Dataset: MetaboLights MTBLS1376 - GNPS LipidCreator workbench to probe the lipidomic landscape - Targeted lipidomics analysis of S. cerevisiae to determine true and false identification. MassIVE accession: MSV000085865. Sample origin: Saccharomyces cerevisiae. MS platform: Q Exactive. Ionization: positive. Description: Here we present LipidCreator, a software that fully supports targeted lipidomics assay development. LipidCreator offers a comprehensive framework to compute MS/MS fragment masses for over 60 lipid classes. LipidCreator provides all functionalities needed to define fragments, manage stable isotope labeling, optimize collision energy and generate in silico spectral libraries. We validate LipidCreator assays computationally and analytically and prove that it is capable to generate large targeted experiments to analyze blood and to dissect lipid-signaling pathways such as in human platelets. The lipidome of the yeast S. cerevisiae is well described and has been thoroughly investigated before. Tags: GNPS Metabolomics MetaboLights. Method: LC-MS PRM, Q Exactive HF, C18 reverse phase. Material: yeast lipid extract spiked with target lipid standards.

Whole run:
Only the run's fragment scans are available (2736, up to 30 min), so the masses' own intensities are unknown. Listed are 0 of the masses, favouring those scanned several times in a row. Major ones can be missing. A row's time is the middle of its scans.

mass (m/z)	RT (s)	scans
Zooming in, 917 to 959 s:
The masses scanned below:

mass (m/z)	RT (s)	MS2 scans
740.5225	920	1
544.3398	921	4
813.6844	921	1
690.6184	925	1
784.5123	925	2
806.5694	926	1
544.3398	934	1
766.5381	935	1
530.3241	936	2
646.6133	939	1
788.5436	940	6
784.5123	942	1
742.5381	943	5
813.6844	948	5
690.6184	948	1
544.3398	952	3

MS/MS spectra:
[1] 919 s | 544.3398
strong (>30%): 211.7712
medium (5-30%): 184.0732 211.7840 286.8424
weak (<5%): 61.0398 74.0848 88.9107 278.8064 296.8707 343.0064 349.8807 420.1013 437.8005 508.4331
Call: Best ion formula, uncertain: C28H51NO7P+. A better scan would help confirm this. Some main peaks are unassigned, so the spectrum may be mixed.

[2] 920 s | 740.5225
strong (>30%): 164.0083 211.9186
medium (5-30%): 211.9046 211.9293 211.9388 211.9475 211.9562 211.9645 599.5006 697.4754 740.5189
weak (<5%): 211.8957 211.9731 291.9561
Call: Best ion formula, uncertain: C41H75NO8P+. A better scan would help confirm this. Some main peaks are unassigned, so the spectrum may be mixed.

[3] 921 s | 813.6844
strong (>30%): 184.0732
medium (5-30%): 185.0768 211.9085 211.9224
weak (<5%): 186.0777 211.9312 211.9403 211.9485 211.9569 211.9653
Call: SM 42:2;O2, C47H93N2O6P, [M+H]+; sphingomyelin by its class-specific fragments.
Annotated peaks:
184.0732 = C5H15NO4P+

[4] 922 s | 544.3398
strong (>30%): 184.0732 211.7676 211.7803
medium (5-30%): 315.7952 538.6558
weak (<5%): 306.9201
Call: Best ion formula, uncertain: C28H51NO7P+. A better scan would help confirm this. Some main peaks are unassigned, so the spectrum may be mixed.

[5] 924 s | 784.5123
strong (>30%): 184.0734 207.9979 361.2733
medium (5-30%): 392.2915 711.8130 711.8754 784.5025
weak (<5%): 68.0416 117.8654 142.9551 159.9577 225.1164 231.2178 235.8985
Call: Ion C42H75NO10P+, likely [M+H]+ of C42H74NO10P; structure open. Confidence 0.88. Likely class: Glycerophospholipids.
Annotated peaks:
361.2733 = C23H37O3+
184.0734 = C5H15NO4P+

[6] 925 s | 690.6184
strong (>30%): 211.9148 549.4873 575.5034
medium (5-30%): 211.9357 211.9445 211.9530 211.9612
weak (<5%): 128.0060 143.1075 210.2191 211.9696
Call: Reads as inorganic or metal-containing ion. A better scan would help confirm this. Confidence 0.78.

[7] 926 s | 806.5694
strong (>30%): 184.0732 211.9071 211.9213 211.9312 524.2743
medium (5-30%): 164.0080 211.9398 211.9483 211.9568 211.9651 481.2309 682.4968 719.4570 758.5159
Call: Lipid: PC 38:6 (C46H80NO8P, [M+H]+).
Annotated peaks:
184.0732 = C5H15NO4P+

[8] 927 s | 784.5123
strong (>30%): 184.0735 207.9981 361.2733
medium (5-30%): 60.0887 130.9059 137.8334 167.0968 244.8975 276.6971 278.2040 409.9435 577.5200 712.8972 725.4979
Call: Ion C42H75NO10P+, likely [M+H]+ of C42H74NO10P; structure open. Confidence 0.87. Likely class: Glycerophospholipids.
Annotated peaks:
577.5200 = C37H69O4+
361.2733 = C23H37O3+
184.0735 = C5H15NO4P+

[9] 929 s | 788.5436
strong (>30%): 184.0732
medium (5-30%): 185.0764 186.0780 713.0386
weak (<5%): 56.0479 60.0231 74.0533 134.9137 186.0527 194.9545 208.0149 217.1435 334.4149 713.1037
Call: Likely the lipid PS 36:2 (C42H78NO10P, [M+H]+). Confidence 0.88.
Annotated peaks:
184.0732 = C5H15NO4P+

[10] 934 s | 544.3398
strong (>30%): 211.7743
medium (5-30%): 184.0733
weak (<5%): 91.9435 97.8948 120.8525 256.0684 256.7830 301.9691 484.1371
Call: Best ion formula, uncertain: C28H51NO7P+. Some main peaks are unassigned, so the spectrum may be mixed.

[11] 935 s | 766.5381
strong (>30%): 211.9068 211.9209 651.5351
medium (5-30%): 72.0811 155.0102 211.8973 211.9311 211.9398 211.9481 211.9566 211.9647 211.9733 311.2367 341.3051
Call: Best ion formula, uncertain: C43H77NO8P+. Some main peaks are unassigned, so the spectrum may be mixed.

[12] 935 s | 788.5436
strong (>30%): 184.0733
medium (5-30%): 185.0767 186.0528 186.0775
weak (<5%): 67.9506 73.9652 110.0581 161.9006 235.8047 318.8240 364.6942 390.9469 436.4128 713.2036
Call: Lipid PS 36:2 (C42H78NO10P, [M+H]+); chains and positions are not fixed. Confidence 0.90.
Annotated peaks:
186.0528 = C4H13NO5P+
184.0733 = C5H15NO4P+

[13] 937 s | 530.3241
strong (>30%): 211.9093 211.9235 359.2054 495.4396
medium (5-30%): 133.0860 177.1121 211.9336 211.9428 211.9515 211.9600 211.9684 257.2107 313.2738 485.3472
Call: Low-mass fragments fit 133.0860 C6H13O3+. Formula: undetermined. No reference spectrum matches.

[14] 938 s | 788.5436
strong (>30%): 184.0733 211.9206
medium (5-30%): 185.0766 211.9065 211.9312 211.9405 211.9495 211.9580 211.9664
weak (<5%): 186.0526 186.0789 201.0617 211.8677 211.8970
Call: Composition C42H79NO10P+; not identified further. A better scan would help confirm this. Some main peaks are unassigned, so the spectrum may be mixed.

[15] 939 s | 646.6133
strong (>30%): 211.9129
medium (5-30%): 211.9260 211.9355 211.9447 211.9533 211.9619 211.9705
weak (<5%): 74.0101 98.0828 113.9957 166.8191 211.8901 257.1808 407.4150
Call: Reads as inorganic or metal-containing ion. A better scan would help confirm this. Confidence 0.78.

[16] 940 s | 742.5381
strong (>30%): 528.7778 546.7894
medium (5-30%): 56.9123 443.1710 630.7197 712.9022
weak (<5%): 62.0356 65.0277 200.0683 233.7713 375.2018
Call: Best ion formula, uncertain: C41H77NO8P+. This spectrum alone may not be enough to confirm it. Some main peaks are unassigned, so the spectrum may be mixed.

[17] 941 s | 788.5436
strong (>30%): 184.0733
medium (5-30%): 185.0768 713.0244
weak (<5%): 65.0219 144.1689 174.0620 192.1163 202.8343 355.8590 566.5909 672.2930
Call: Likely the lipid PS 36:2 (C42H78NO10P, [M+H]+). Confidence 0.85.
Annotated peaks:
184.0733 = C5H15NO4P+

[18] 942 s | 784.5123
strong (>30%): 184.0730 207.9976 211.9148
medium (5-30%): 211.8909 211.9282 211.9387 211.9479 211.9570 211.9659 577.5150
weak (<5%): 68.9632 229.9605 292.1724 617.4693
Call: Best ion formula, uncertain: C42H75NO10P+. This spectrum alone may not be enough to confirm it. Some main peaks are unassigned, so the spectrum may be mixed.

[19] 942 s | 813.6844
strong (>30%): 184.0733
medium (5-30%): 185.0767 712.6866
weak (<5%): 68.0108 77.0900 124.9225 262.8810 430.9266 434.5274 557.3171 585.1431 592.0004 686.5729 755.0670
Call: [M+H]+ of SM 42:2;O2, C47H93N2O6P (rule-based lipid annotation).
Annotated peaks:
184.0733 = C5H15NO4P+

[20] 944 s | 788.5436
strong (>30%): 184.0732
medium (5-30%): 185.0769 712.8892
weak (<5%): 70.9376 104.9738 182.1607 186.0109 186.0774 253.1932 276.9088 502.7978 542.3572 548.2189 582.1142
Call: Ion C42H79NO10P+, likely [M+H]+ of C42H78NO10P; structure open. Confidence 0.70. Likely class: Glycerophospholipids. A better scan would help confirm this.
Annotated peaks:
184.0732 = C5H15NO4P+

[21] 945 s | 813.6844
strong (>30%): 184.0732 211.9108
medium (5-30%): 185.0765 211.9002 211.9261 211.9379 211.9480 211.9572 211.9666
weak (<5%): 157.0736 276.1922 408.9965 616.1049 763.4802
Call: sphingomyelin; SM 42:2;O2; C47H93N2O6P; [M+H]+.
Annotated peaks:
184.0732 = C5H15NO4P+

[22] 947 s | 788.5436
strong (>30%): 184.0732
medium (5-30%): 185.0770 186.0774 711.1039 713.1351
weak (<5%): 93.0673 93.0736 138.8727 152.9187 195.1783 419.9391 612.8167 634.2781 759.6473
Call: Ion C42H79NO10P+, likely [M+H]+ of C42H78NO10P; structure open. Confidence 0.70. Likely class: Glycerophospholipids. A better scan would help confirm this.
Annotated peaks:
184.0732 = C5H15NO4P+

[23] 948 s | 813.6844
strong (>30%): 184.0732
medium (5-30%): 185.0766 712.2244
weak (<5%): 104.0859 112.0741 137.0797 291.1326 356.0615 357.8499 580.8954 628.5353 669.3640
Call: SM 42:2;O2, C47H93N2O6P, [M+H]+; sphingomyelin by its class-specific fragments.
Annotated peaks:
184.0732 = C5H15NO4P+

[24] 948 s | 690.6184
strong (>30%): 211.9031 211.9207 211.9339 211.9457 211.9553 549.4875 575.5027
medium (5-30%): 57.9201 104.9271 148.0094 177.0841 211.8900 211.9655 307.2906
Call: Reads as inorganic or metal-containing ion. Confidence 0.80.

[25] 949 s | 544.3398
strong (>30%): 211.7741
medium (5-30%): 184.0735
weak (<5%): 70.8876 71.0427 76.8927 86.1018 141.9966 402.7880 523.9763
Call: Best ion formula, uncertain: C28H51NO7P+. Some main peaks are unassigned, so the spectrum may be mixed.

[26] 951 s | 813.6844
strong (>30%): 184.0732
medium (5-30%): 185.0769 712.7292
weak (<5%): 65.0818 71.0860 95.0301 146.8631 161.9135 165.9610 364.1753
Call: SM 42:2;O2, C47H93N2O6P, [M+H]+; sphingomyelin by its class-specific fragments.
Annotated peaks:
184.0732 = C5H15NO4P+
71.0860 = C5H11+

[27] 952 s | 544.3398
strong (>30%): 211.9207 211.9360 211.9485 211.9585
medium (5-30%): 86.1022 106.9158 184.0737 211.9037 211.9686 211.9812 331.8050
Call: Best ion formula, uncertain: C28H51NO7P+. A better scan would help confirm this. Some main peaks are unassigned, so the spectrum may be mixed.

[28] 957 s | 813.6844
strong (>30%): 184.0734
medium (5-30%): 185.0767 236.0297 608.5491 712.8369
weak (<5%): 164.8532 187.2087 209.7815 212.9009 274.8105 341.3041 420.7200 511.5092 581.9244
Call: Level 3: SM 42:2;O2 | C47H93N2O6P | [M+H]+. Sum composition; the individual chains are not resolved.
Annotated peaks:
511.5092 = C33H67O3+
184.0734 = C5H15NO4P+

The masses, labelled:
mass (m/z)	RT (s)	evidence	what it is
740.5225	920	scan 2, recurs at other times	tentatively C41H75NO8P+ (the spectrum may be mixed) (perhaps background, or a peak's tail)
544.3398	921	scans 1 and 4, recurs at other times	tentatively C28H51NO7P+ (the spectrum may be mixed) (perhaps background, or a peak's tail)
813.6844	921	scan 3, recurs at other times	SM 42:2;O2, C47H93N2O6P [M+H]+ (perhaps background, or a peak's tail)
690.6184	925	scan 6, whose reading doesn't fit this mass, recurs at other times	unlabelled (perhaps background, or a peak's tail)
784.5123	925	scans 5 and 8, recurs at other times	probably C42H74NO10P [M+H]+ (perhaps background, or a peak's tail)
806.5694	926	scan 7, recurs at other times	PC 38:6, C46H80NO8P [M+H]+ (perhaps background, or a peak's tail)
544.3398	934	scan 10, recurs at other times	tentatively C28H51NO7P+ (the spectrum may be mixed) (perhaps background, or a peak's tail)
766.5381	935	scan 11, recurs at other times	tentatively C43H77NO8P+ (the spectrum may be mixed) (perhaps background, or a peak's tail)
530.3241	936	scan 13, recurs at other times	unlabelled (perhaps background, or a peak's tail)
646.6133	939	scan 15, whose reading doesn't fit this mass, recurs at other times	unlabelled (perhaps background, or a peak's tail)
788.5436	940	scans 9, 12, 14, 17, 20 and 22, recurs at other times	likely PS 36:2, C42H78NO10P [M+H]+ (perhaps background, or a peak's tail)
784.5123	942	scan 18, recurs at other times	tentatively C42H75NO10P+ (the spectrum may be mixed) (perhaps background, or a peak's tail)
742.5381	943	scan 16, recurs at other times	tentatively C41H77NO8P+ (the spectrum may be mixed) (perhaps background, or a peak's tail)
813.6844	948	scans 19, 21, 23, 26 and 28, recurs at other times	SM 42:2;O2, C47H93N2O6P [M+H]+ (perhaps background, or a peak's tail)
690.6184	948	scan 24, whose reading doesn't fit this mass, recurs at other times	unlabelled (perhaps background, or a peak's tail)
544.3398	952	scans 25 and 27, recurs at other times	tentatively C28H51NO7P+ (the spectrum may be mixed) (perhaps background, or a peak's tail)